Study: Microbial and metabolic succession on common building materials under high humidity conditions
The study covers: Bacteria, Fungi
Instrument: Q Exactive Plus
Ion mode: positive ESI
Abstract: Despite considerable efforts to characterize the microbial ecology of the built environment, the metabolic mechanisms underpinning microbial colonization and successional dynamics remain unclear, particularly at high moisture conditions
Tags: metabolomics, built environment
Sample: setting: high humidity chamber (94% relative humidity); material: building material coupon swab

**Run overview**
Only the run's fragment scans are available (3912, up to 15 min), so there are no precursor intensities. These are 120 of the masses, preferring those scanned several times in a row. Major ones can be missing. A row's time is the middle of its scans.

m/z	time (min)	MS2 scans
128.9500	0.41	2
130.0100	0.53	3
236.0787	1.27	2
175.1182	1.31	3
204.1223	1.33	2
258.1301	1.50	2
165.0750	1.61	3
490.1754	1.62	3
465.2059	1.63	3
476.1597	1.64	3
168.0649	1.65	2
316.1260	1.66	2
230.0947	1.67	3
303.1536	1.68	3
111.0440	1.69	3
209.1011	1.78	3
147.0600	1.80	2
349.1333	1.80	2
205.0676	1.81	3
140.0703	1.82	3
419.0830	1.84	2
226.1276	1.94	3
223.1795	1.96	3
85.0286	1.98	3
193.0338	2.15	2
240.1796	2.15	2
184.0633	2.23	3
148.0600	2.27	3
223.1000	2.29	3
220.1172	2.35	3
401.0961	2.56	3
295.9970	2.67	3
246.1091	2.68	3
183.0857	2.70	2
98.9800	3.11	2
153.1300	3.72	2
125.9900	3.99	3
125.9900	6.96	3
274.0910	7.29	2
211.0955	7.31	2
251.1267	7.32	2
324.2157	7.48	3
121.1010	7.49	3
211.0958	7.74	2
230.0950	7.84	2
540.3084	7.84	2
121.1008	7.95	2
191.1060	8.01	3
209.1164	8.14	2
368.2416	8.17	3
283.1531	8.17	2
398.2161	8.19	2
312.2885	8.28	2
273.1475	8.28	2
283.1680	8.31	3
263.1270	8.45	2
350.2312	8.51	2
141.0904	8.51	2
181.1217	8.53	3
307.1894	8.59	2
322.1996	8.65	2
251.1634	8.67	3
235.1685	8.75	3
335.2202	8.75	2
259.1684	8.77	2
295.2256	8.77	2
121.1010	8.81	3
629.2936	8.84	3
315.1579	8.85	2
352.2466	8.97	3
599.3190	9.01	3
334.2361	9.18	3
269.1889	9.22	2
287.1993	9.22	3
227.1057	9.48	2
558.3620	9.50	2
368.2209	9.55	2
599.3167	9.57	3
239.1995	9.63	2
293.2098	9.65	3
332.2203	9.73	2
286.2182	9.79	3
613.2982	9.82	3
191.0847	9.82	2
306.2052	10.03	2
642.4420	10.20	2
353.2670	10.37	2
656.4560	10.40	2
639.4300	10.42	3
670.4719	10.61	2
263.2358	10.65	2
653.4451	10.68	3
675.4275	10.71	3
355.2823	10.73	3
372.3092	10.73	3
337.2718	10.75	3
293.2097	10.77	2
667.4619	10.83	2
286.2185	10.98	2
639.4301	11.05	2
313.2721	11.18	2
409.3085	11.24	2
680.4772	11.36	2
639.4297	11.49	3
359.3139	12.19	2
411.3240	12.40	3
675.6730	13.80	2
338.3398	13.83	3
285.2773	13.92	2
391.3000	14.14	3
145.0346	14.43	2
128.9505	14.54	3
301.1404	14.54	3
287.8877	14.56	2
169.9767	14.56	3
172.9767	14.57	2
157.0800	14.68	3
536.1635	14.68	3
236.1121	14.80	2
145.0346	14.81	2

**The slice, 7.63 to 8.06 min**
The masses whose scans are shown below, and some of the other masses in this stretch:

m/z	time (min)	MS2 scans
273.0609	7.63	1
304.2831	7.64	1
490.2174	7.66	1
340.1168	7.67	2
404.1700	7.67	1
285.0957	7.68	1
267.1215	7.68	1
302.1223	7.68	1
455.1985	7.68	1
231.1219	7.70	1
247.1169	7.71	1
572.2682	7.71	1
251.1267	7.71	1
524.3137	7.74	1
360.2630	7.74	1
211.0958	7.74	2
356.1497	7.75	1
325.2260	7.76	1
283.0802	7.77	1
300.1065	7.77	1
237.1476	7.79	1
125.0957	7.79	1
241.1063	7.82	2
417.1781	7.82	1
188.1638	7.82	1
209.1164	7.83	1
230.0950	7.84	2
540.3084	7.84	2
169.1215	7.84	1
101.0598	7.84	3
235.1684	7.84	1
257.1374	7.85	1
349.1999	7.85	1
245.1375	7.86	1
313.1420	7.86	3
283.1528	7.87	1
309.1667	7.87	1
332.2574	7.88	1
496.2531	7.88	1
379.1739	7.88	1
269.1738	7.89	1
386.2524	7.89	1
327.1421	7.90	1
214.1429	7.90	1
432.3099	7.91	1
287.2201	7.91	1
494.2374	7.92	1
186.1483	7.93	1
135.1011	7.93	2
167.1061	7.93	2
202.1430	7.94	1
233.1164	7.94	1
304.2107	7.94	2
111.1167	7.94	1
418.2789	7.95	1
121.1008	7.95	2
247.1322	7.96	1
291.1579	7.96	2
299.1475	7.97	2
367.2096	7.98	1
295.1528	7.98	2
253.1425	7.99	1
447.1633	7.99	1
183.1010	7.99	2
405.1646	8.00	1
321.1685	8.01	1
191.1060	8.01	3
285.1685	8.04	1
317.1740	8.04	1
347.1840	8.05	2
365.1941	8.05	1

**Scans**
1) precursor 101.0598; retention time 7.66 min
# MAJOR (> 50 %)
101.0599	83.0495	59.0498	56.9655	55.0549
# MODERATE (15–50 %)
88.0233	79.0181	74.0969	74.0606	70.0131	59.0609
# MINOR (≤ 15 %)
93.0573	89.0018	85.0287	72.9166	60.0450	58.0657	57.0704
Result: The ion is C5H9O2+. A better scan would help confirm this.

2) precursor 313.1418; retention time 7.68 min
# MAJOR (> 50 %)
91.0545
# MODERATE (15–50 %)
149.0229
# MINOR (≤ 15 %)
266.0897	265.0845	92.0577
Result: Benzyl butyl phthalate, CCCCOC(=O)c1ccccc1C(=O)OCc1ccccc1 or a close isomer (C19H20O4, [M+H]+). Likely class: Benzene and substituted derivatives.
Possible structures for C19H20O4 [M+H]+ (probability):
  Benzyl butyl phthalate, CCCCOC(=O)c1ccccc1C(=O)OCc1ccccc1: 0.48
  something else: 0.52
Annotated peaks:
  91.0545 C7H7+
  149.0229 C8H5O3+ (loss of C11H16O)
  265.0845 C17H13O3+

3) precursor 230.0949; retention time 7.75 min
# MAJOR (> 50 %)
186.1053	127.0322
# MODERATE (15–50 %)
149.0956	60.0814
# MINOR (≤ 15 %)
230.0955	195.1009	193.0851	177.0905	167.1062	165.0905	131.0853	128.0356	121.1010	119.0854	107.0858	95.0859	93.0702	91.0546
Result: The ion is C9H16N3O2S+. Likely class: Carboxylic acids and derivatives.
Annotated peaks:
  60.0814 C3H10N+ (loss of C6H6N2O2S)
  91.0546 C7H7+ (loss of C2H9N3O2S)
  93.0702 C7H9+ (loss of C2H7N3O2S)
  95.0859 C7H11+ (loss of C2H5N3O2S)
  107.0858 C8H11+ (loss of CH5N3O2S)
  127.0322 C5H7N2S+ (loss of C4H9NO2)
  149.0956 C8H11N3+•
  177.0905 C9H11N3O+•
  186.1053 C8H16N3S+ (loss of CO2)
  230.0955 precursor

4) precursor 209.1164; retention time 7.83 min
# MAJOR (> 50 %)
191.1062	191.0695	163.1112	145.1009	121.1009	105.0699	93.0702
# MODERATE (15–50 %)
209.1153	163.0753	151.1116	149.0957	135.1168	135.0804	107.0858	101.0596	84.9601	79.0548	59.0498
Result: The ion is C12H17O3+.
Annotated peaks:
  59.0498 C3H7O+ (loss of C9H10O2)
  79.0548 C6H7+ (loss of C6H10O3)
  93.0702 C7H9+ (loss of C5H8O3)
  101.0596 C5H9O2+ (loss of C7H8O)
  105.0699 C8H9+ (loss of C4H8O3)
  107.0858 C8H11+ (loss of C4H6O3)
  121.1009 C9H13+ (loss of C3H4O3)
  135.0804 C9H11O+ (loss of C3H6O2)
  135.1168 C10H15+ (loss of C2H2O3)
  145.1009 C11H13+ (loss of CH2O2 + H2O)
  149.0957 C10H13O+ (loss of C2H4O2)
  151.1116 C10H15O+ (loss of C2H2O2)
  163.0753 C10H11O2+ (loss of C2H6O)
  163.1112 C11H15O+ (loss of CH2O2)
  191.1062 C12H15O2+ (loss of H2O)
  209.1153 precursor

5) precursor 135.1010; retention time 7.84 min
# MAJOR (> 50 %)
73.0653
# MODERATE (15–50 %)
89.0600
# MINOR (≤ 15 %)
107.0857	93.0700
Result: Likely 2-(2-Ethoxyethoxy)ethanol, CCOCCOCCO (C6H14O3, [M+H]+). Likely class: Organooxygen compounds.
Possible structures for C6H14O3 [M+H]+ (probability):
  2-(2-Ethoxyethoxy)ethanol, CCOCCOCCO: 0.79
  something else: 0.21
Annotated peaks:
  73.0653 C4H9O+ (piece *CCOCC)
  89.0600 C4H9O2+ (loss of C2H6O)

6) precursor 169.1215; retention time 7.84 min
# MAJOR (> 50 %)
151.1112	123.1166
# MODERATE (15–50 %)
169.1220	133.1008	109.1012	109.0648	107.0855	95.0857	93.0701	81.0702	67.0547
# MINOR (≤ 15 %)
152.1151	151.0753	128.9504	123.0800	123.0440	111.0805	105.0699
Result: C10H17O2+; most likely C10H16O2 as [M+H]+. No structure assigned.
Annotated peaks:
  67.0547 C5H7+ (loss of C5H10O2)
  81.0702 C6H9+ (loss of C4H8O2)
  93.0701 C7H9+ (loss of C3H8O2)
  95.0857 C7H11+ (loss of C3H6O2)
  105.0699 C8H9+
  107.0855 C8H11+ (loss of C2H6O2)
  109.0648 C7H9O+ (loss of C3H8O)
  109.1012 C8H13+ (loss of C2H4O2)
  111.0805 C7H11O+ (loss of C3H6O)
  123.0800 C8H11O+ (loss of C2H6O)
  123.1166 C9H15+ (loss of CH2O2)
  133.1008 C10H13+ (loss of 2 H2O)
  151.1112 C10H15O+ (loss of H2O)
  169.1220 precursor

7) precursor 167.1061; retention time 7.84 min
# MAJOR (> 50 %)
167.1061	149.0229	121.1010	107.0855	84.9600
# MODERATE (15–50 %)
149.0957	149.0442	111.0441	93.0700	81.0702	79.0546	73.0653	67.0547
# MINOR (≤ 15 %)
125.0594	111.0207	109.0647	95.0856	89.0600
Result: C10H15O2+; most likely C10H14O2 as [M+H]+. No structure assigned.
Possible structures for C10H14O2 [M+H]+ (probability):
  C=C(C)C1CC(=O)C2(C)OC2C1: 0.18
  Nepetalactone, CC1=COC(=O)C2C(C)CCC12: 0.11
  Wine lactone, CC1=CC2OC(=O)C(C)C2CC1: 0.07
  something else: 0.64
Annotated peaks:
  67.0547 C5H7+ (loss of C5H8O2)
  73.0653 C4H9O+ (loss of C6H6O)
  79.0546 C6H7+ (loss of C4H8O2)
  81.0702 C6H9+ (loss of C4H6O2)
  93.0700 C7H9+ (loss of C3H6O2)
  95.0856 C7H11+ (loss of C3H4O2)
  107.0855 C8H11+ (loss of C2H4O2)
  109.0647 C7H9O+ (loss of C3H6O)
  111.0441 C6H7O2+ (loss of C4H8)
  121.1010 C9H13+ (loss of CH2O2)
  125.0594 C7H9O2+ (loss of C3H6)
  149.0957 C10H13O+ (loss of H2O)
  167.1061 precursor

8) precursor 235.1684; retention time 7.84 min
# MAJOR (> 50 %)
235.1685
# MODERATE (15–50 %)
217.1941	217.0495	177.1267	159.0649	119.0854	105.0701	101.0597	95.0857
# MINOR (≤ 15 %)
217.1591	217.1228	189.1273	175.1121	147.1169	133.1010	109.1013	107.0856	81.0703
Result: The ion is C15H23O2+.
Annotated peaks:
  81.0703 C6H9+ (loss of C9H14O2)
  95.0857 C7H11+ (loss of C8H12O2)
  101.0597 C5H9O2+ (loss of C10H14)
  105.0701 C8H9+ (loss of C7H14O2)
  107.0856 C8H11+ (loss of C7H12O2)
  109.1013 C8H13+ (loss of C7H10O2)
  119.0854 C9H11+ (loss of C6H12O2)
  133.1010 C10H13+ (loss of C5H10O2)
  147.1169 C11H15+ (loss of C4H8O2)
  175.1121 C12H15O+ (loss of C3H8O)
  177.1267 C12H17O+ (loss of C3H6O)
  189.1273 C13H17O+ (loss of C2H6O)
  217.1591 C15H21O+ (loss of H2O)
  235.1685 precursor

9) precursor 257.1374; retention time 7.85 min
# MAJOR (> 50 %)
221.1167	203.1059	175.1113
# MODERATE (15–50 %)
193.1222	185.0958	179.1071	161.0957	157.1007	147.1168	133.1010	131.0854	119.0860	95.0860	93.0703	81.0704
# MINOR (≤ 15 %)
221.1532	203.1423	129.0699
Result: C13H21O5+; most likely C13H20O5 as [M+H]+. No structure assigned.
Annotated peaks:
  81.0704 C6H9+ (loss of C7H12O5)
  93.0703 C7H9+ (loss of C6H12O5)
  95.0860 C7H11+ (loss of C6H10O5)
  119.0860 C9H11+ (loss of C4H10O5)
  129.0699 C10H9+
  131.0854 C10H11+
  133.1010 C10H13+ (loss of C3H8O5)
  147.1168 C11H15+ (loss of C2H6O5)
  157.1007 C12H13+
  161.0957 C11H13O+
  175.1113 C12H15O+
  179.1071 C11H15O2+ (loss of C2H6O3)
  185.0958 C13H13O+
  193.1222 C12H17O2+ (loss of CH2O2 + H2O)
  203.1059 C13H15O2+ (loss of 3 H2O)
  221.1167 C13H17O3+ (loss of 2 H2O)

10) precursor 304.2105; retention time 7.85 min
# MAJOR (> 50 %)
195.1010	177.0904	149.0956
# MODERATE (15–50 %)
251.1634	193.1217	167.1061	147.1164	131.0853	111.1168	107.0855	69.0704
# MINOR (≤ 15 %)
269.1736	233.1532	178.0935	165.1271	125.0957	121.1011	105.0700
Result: C15H30NO5+; most likely C15H26O5 as [M+NH4]+. No structure assigned.
Annotated peaks:
  69.0704 C5H9+
  105.0700 C8H9+
  107.0855 C8H11+
  111.1168 C8H15+ (loss of C7H15NO5)
  121.1011 C9H13+
  125.0957 C8H13O+ (loss of C7H17NO4)
  131.0853 C10H11+
  147.1164 C11H15+
  149.0956 C10H13O+
  165.1271 C11H17O+
  167.1061 C10H15O2+
  193.1217 C12H17O2+
  233.1532 C15H21O2+
  251.1634 C15H23O3+ (loss of 2 H2O + NH3)
  269.1736 C15H25O4+ (loss of H2O + NH3)

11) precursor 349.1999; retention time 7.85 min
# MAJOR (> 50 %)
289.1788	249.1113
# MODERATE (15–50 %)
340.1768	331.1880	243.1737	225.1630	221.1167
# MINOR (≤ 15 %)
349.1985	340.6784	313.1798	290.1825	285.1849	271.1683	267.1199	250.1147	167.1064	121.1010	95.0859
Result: C20H29O5+; most likely C20H28O5 as [M+H]+. No structure assigned.
Annotated peaks:
  95.0859 C7H11+
  121.1010 C9H13+
  167.1064 C10H15O2+ (loss of C10H14O3)
  221.1167 C13H17O3+ (loss of C7H12O2)
  225.1630 C17H21+ (loss of C3H8O5)
  243.1737 C17H23O+ (loss of C3H6O4)
  249.1113 C14H17O4+ (loss of C6H12O)
  271.1683 C18H23O2+ (loss of C2H6O3)
  285.1849 C19H25O2+ (loss of CH2O2 + H2O)
  289.1788 C18H25O3+ (loss of C2H4O2)
  313.1798 C20H25O3+ (loss of 2 H2O)
  349.1985 precursor

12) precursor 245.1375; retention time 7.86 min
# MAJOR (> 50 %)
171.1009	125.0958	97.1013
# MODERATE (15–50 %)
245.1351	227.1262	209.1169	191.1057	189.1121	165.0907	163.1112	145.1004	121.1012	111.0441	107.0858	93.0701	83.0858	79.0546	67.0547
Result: The ion is C12H21O5+.
Possible structures for C12H20O5 [M+H]+ (probability):
  O=C(O)CCCCCCCC(=O)OCC1CO1 (in silico): 0.07
  something else: 0.93
Annotated peaks:
  67.0547 C5H7+ (loss of C7H14O5)
  79.0546 C6H7+ (loss of C6H14O5)
  83.0858 C6H11+ (loss of C6H10O5)
  93.0701 C7H9+ (loss of C5H12O5)
  97.1013 C7H13+ (loss of C5H8O5)
  107.0858 C8H11+ (loss of C4H10O5)
  111.0441 C6H7O2+ (loss of C6H14O3)
  121.1012 C9H13+ (loss of C3H8O5)
  125.0958 C8H13O+ (loss of C4H8O4)
  145.1004 C11H13+
  163.1112 C11H15O+
  165.0907 C10H13O2+
  171.1009 C9H15O3+ (loss of C3H6O2)
  189.1121 C9H17O4+ (loss of C3H4O)
  191.1057 C12H15O2+ (loss of 3 H2O)
  209.1169 C12H17O3+ (loss of 2 H2O)

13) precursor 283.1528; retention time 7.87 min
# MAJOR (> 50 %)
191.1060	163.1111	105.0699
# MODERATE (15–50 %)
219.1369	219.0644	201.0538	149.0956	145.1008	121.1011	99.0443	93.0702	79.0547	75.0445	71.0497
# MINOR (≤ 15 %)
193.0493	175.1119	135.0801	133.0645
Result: C15H23O5+; most likely C15H22O5 as [M+H]+. No structure assigned.
Annotated peaks:
  71.0497 C4H7O+
  75.0445 C3H7O2+
  79.0547 C6H7+
  93.0702 C7H9+ (loss of C8H14O5)
  99.0443 C5H7O2+ (loss of C10H16O3)
  105.0699 C8H9+ (loss of C7H14O5)
  121.1011 C9H13+ (loss of C6H10O5)
  133.0645 C9H9O+ (loss of C6H14O4)
  135.0801 C9H11O+ (loss of C6H12O4)
  145.1008 C11H13+ (loss of C4H10O5)
  149.0956 C10H13O+ (loss of C5H10O4)
  163.1111 C11H15O+ (loss of C4H8O4)
  175.1119 C12H15O+ (loss of C3H8O4)
  191.1060 C12H15O2+ (loss of C3H8O3)
  219.1369 C14H19O2+ (loss of CH2O2 + H2O)

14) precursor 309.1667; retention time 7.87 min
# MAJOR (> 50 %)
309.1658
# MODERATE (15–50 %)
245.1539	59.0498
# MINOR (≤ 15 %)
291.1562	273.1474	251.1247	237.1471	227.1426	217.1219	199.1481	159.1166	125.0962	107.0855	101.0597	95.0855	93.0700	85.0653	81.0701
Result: Comes out with scan 10, and together they fit one molecule, C15H26O5, as [M+NH4]+ there and [M+Na]+ here. From this scan alone: Precursor loses H2O to 291.1562, 2 H2O to 273.1474. Fragments with one fitting formula: 159.1166 C12H15+, 125.0962 C8H13O+, 107.0855 C8H11+, 101.0597 C5H9O2+, 95.0855 C7H11+, 93.0700 C7H9+, 85.0653 C5H9O+, 81.0701 C6H9+, 59.0498 C3H7O+. No formula scored well. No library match.

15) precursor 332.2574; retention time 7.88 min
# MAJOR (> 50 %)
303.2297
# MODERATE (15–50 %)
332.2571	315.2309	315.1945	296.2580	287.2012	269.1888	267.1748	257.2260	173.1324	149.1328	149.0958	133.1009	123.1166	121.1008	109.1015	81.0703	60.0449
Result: Ion formula probably C21H34NO2+.
Annotated peaks:
  60.0449 C2H6NO+
  81.0703 C6H9+
  109.1015 C8H13+
  121.1008 C9H13+
  123.1166 C9H15+
  133.1009 C10H13+ (loss of C11H21NO2)
  149.0958 C10H13O+ (loss of C11H21NO)
  149.1328 C11H17+ (loss of C10H17NO2)
  173.1324 C13H17+ (loss of C8H17NO2)
  257.2260 C19H29+ (loss of C2H5NO2)
  269.1888 C19H25O+
  287.2012 C19H27O2+ (loss of C2H7N)
  315.2309 C21H31O2+ (loss of NH3)
  332.2571 precursor

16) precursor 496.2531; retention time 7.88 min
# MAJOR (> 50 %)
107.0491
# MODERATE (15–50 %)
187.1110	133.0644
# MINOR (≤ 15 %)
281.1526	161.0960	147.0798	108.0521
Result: Tentatively OCC1OC(OC(CCc2ccc(O)cc2)CC(O)CCc2ccc(O)cc2)C(O)C(O)C1O or a related isomer (C25H34O9, [M+NH4]+).
Annotated peaks:
  107.0491 C7H7O+
  133.0644 C9H9O+
  147.0798 C10H11O+
  161.0960 C11H13O+
  187.1110 C13H15O+

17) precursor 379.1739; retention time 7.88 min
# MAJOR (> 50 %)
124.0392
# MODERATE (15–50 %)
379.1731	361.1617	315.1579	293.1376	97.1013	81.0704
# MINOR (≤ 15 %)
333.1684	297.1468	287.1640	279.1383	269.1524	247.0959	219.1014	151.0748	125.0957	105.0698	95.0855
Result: The ion is C20H27O7+.

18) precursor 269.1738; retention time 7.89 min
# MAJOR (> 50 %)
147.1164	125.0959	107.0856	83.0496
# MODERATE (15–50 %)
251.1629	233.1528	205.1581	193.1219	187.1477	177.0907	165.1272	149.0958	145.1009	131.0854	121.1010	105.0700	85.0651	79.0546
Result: The ion is C15H25O4+.
Annotated peaks:
  79.0546 C6H7+ (loss of C9H18O4)
  83.0496 C5H7O+ (loss of C10H18O3)
  85.0651 C5H9O+ (loss of C10H16O3)
  105.0700 C8H9+ (loss of C7H16O4)
  107.0856 C8H11+ (loss of C7H14O4)
  121.1010 C9H13+ (loss of C6H12O4)
  125.0959 C8H13O+ (loss of C7H12O3)
  131.0854 C10H11+
  145.1009 C11H13+
  147.1164 C11H15+ (loss of C4H10O4)
  149.0958 C10H13O+ (loss of C5H12O3)
  165.1272 C11H17O+ (loss of C4H8O3)
  187.1477 C14H19+
  193.1219 C12H17O2+ (loss of C3H8O2)
  205.1581 C14H21O+ (loss of CH2O2 + H2O)
  233.1528 C15H21O2+ (loss of 2 H2O)
  251.1629 C15H23O3+ (loss of H2O)

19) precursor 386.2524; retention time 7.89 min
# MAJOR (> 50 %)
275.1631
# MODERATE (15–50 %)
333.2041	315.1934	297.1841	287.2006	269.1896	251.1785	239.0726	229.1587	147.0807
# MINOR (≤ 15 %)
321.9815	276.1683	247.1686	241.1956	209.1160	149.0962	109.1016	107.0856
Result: C20H36NO6+; most likely C20H32O6 as [M+NH4]+. No structure assigned.
Annotated peaks:
  107.0856 C8H11+
  109.1016 C8H13+
  147.0807 C10H11O+
  149.0962 C10H13O+
  241.1956 C18H25+
  251.1785 C19H23+
  269.1896 C19H25O+
  275.1631 C17H23O3+
  287.2006 C19H27O2+
  297.1841 C20H25O2+

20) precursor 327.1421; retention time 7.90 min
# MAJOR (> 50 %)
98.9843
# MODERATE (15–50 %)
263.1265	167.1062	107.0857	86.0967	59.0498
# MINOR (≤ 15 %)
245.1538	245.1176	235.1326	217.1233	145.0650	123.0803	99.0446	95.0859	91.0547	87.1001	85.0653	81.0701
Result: Precursor loses CH2O2 + H2O to 263.1265. Fragments with one fitting formula: 107.0857 C8H11+, 95.0859 C7H11+, 91.0547 C7H7+, 86.0967 C5H12N+, 81.0701 C6H9+, 59.0498 C3H7O+. Often a marker: 86.0967 (leucine or isoleucine immonium); isomers are possible. No formula scored well. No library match.

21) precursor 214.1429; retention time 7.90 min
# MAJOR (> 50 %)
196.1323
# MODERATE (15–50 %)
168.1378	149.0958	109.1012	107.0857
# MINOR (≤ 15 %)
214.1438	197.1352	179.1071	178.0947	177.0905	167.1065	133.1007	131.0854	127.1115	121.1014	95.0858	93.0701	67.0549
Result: C11H20NO3+; most likely C11H19NO3 as [M+H]+. No structure assigned.
Possible structures for C11H19NO3 [M+H]+ (probability):
  2-(octanoylamino)prop-2-enoic acid, C=C(NC(=O)CCCCCCC)C(=O)O: 0.21
  something else: 0.79
Annotated peaks:
  67.0549 C5H7+ (loss of C6H13NO3)
  93.0701 C7H9+ (loss of C4H11NO3)
  95.0858 C7H11+ (loss of C4H9NO3)
  107.0857 C8H11+ (loss of C3H9NO3)
  109.1012 C8H13+ (loss of C3H7NO3)
  121.1014 C9H13+ (loss of C2H7NO3)
  127.1115 C8H15O+ (loss of C3H5NO2)
  131.0854 C10H11+
  133.1007 C10H13+
  149.0958 C10H13O+
  167.1065 C10H15O2+ (loss of CH5NO)
  168.1378 C10H18NO+ (loss of CH2O2)
  179.1071 C11H15O2+ (loss of H2O + NH3)
  196.1323 C11H18NO2+ (loss of H2O)
  214.1438 precursor

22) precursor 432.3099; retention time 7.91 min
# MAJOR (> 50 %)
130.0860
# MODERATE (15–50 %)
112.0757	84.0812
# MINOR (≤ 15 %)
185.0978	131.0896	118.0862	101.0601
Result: C26H42NO4+; most likely C26H41NO4 as [M+H]+. No structure assigned.
Possible structures for C26H41NO4 [M+H]+ (probability):
  CC12CCC(OC(=O)C3CCCNC3)CC1CCC1C2CCC2(C)C(C(=O)O)CCC12 (in silico): 0.10
  something else: 0.90
Annotated peaks:
  84.0812 C5H10N+
  101.0601 C5H9O2+
  112.0757 C6H10NO+
  118.0862 C5H12NO2+
  130.0860 C6H12NO2+

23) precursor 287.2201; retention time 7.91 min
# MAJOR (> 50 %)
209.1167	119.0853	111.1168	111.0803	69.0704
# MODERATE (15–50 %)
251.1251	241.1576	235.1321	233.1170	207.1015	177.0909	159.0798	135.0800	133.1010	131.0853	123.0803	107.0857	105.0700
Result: Ion formula probably C16H31O4+.
Annotated peaks:
  69.0704 C5H9+
  105.0700 C8H9+
  107.0857 C8H11+
  111.0803 C7H11O+ (loss of C9H20O3)
  111.1168 C8H15+ (loss of C8H16O4)
  119.0853 C9H11+
  123.0803 C8H11O+
  131.0853 C10H11+
  133.1010 C10H13+
  135.0800 C9H11O+

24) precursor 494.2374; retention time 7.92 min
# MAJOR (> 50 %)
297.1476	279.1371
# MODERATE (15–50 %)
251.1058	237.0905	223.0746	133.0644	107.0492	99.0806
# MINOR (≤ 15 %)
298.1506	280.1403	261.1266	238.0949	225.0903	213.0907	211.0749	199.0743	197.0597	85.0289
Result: C25H36NO9+; most likely C25H32O9 as [M+NH4]+. No structure assigned.
Annotated peaks:
  85.0289 C4H5O2+
  99.0806 C6H11O+
  107.0492 C7H7O+
  133.0644 C9H9O+
  197.0597 C13H9O2+
  199.0743 C13H11O2+
  211.0749 C14H11O2+
  213.0907 C14H13O2+
  223.0746 C15H11O2+
  225.0903 C15H13O2+
  237.0905 C16H13O2+
  251.1058 C17H15O2+
  261.1266 C19H17O+
  297.1476 C19H21O3+ (loss of C6H15NO6)

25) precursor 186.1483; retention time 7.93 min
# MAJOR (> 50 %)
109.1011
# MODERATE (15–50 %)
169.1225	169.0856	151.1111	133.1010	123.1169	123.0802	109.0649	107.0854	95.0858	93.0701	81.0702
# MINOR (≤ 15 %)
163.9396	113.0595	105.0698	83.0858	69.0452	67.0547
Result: The ion is C10H20NO2+.
Annotated peaks:
  67.0547 C5H7+ (loss of C5H13NO2)
  81.0702 C6H9+ (loss of C4H11NO2)
  83.0858 C6H11+ (loss of C4H9NO2)
  93.0701 C7H9+
  95.0858 C7H11+ (loss of C3H9NO2)
  105.0698 C8H9+
  107.0854 C8H11+
  109.0649 C7H9O+
  109.1011 C8H13+ (loss of C2H7NO2)
  113.0595 C6H9O2+ (loss of C4H11N)
  123.0802 C8H11O+
  123.1169 C9H15+ (loss of CH5NO2)
  133.1010 C10H13+ (loss of 2 H2O + NH3)
  151.1111 C10H15O+ (loss of H2O + NH3)
  169.1225 C10H17O2+ (loss of NH3)

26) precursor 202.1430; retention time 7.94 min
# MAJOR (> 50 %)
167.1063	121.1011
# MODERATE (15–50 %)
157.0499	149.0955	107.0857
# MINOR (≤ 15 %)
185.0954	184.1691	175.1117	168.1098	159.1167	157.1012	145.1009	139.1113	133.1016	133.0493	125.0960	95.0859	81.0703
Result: C10H20NO3+; most likely C10H16O3 as [M+NH4]+. No structure assigned.
Annotated peaks:
  81.0703 C6H9+ (loss of C4H11NO3)
  95.0859 C7H11+ (loss of C3H9NO3)
  107.0857 C8H11+
  121.1011 C9H13+
  125.0960 C8H13O+ (loss of C2H7NO2)
  139.1113 C9H15O+ (loss of CH5NO2)
  149.0955 C10H13O+ (loss of 2 H2O + NH3)
  167.1063 C10H15O2+ (loss of H2O + NH3)

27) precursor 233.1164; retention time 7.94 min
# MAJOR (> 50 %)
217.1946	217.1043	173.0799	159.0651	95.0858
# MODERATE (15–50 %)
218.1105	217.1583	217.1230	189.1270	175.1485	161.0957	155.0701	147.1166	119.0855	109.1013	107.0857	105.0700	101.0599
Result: Ion formula probably C14H17O3+.
Annotated peaks:
  95.0858 C7H11+ (loss of C7H6O3)
  101.0599 C5H9O2+ (loss of C9H8O)
  105.0700 C8H9+ (loss of C6H8O3)
  107.0857 C8H11+ (loss of C6H6O3)
  109.1013 C8H13+ (loss of C6H4O3)
  119.0855 C9H11+ (loss of C5H6O3)
  147.1166 C11H15+ (loss of C3H2O3)
  155.0701 C8H11O3+ (loss of C6H6)
  161.0957 C11H13O+ (loss of C3H4O2)
  189.1270 C13H17O+ (loss of CO2)

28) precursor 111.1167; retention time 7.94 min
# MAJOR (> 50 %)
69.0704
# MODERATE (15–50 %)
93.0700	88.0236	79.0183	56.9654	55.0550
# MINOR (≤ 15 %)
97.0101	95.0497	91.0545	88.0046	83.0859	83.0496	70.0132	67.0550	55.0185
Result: The ion is C8H15+. A better scan would help confirm this.

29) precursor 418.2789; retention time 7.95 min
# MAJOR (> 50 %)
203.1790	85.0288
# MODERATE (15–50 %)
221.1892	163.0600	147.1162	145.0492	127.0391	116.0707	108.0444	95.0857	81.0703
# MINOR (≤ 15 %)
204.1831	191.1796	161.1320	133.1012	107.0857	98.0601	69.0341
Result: The ion is C21H40NO7+. Likely class: Prenol lipids.
Annotated peaks:
  69.0341 C4H5O+
  81.0703 C6H9+
  85.0288 C4H5O2+
  95.0857 C7H11+
  107.0857 C8H11+
  127.0391 C6H7O3+
  133.1012 C10H13+
  145.0492 C6H9O4+
  147.1162 C11H15+
  161.1320 C12H17+
  163.0600 C6H11O5+
  191.1796 C14H23+
  203.1790 C15H23+
  221.1892 C15H25O+ (loss of C6H15NO6)

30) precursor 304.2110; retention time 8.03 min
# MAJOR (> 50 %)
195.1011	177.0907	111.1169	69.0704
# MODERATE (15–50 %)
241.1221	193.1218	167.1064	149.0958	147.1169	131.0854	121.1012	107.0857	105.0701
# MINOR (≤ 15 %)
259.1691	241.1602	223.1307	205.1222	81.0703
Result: C15H30NO5+; most likely C15H26O5 as [M+NH4]+. No structure assigned.
Annotated peaks:
  69.0704 C5H9+
  81.0703 C6H9+
  105.0701 C8H9+
  107.0857 C8H11+
  111.1169 C8H15+ (loss of C7H15NO5)
  121.1012 C9H13+
  131.0854 C10H11+
  147.1169 C11H15+
  149.0958 C10H13O+
  167.1064 C10H15O2+
  193.1218 C12H17O2+
  205.1222 C13H17O2+

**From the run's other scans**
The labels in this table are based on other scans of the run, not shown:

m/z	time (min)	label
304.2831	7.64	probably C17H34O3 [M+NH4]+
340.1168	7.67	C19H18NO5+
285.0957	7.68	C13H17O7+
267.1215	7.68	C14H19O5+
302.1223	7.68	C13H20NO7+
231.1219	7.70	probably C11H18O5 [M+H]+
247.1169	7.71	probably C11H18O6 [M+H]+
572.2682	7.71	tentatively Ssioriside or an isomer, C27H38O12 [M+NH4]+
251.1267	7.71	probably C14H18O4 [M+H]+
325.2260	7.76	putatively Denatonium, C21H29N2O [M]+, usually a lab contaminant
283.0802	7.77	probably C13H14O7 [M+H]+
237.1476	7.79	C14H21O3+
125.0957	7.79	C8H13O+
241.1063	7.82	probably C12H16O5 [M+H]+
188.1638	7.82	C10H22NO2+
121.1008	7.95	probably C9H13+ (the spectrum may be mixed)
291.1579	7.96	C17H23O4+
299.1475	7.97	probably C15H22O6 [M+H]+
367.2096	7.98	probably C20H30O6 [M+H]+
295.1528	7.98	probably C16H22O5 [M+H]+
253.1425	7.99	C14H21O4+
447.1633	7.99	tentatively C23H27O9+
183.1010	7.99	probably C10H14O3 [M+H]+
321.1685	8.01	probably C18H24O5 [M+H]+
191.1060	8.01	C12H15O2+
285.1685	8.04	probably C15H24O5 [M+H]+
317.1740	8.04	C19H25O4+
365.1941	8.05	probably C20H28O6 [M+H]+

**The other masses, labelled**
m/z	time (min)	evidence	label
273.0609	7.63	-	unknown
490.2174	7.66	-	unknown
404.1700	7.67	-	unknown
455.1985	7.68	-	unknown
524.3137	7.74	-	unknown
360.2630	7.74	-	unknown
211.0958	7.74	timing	probably [M+H-2H2O]+ of the molecule that gives 247.1169 (C11H18O6)
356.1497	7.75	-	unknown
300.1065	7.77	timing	probably [M+NH4]+ of the molecule that gives 283.0802 (C13H14O7)
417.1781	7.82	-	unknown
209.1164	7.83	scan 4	C12H17O3+
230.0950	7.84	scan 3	C9H16N3O2S+
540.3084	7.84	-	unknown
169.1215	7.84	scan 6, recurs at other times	probably C10H16O2 [M+H]+ (perhaps background, or a peak's tail)
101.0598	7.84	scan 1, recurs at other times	probably C5H9O2+ (perhaps background, or a peak's tail)
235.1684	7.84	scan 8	C15H23O2+
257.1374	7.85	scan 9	probably C13H20O5 [M+H]+
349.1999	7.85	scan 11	probably C20H28O5 [M+H]+
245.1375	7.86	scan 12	C12H21O5+
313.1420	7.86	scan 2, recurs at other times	Benzyl butyl phthalate or an isomer, C19H20O4 [M+H]+, usually a lab contaminant (perhaps background, or a peak's tail)
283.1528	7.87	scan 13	probably C15H22O5 [M+H]+
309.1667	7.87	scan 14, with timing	probably [M+Na]+ of the molecule that gives 304.2107 (C15H26O5)
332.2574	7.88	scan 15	tentatively C21H34NO2+
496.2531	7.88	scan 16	tentatively OCC1OC(OC(CCc2ccc(O)cc2)CC(O)CCc2ccc(O)cc2)C(O)C(O)C1O or an isomer, C25H34O9 [M+NH4]+
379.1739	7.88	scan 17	probably C20H27O7+
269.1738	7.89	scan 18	C15H25O4+
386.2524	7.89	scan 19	probably C20H32O6 [M+NH4]+
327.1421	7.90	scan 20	unknown
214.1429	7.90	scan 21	probably C11H19NO3 [M+H]+
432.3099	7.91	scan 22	probably C26H41NO4 [M+H]+
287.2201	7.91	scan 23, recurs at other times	tentatively C16H31O4+ (perhaps background, or a peak's tail)
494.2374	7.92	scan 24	probably C25H32O9 [M+NH4]+
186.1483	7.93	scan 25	C10H20NO2+
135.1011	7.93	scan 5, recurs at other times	likely 2-(2-Ethoxyethoxy)ethanol, C6H14O3 [M+H]+, usually a lab contaminant (perhaps background, or a peak's tail)
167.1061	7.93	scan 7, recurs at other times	probably C10H14O2 [M+H]+ (perhaps background, or a peak's tail)
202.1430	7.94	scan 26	probably C10H16O3 [M+NH4]+
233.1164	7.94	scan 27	tentatively C14H17O3+
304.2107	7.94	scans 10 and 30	probably C15H26O5 [M+NH4]+
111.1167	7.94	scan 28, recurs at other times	probably C8H15+ (perhaps background, or a peak's tail)
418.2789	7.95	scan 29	C21H40NO7+
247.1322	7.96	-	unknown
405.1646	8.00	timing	probably [M+K]+ of the molecule that gives 367.2096 (C20H30O6)
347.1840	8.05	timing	probably [M+H-H2O]+ of the molecule that gives 365.1941 (C20H28O6)

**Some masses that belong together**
- At 7.71 min, 2 masses probably come from one molecule, C11H18O6: 247.1169 [M+H]+ and 211.0958 [M+H-2H2O]+.
- At 7.77 min, 2 masses probably come from one molecule, C13H14O7: 283.0802 [M+H]+ and 300.1065 [M+NH4]+.
- At 7.94 min, 2 masses probably come from one molecule, C15H26O5: 304.2107 [M+NH4]+ and 309.1667 [M+Na]+.
- At 7.98 min, 2 masses probably come from one molecule, C20H30O6: 367.2096 [M+H]+ and 405.1646 [M+K]+.
- At 8.05 min, 2 masses probably come from one molecule, C20H28O6: 365.1941 [M+H]+ and 347.1840 [M+H-H2O]+.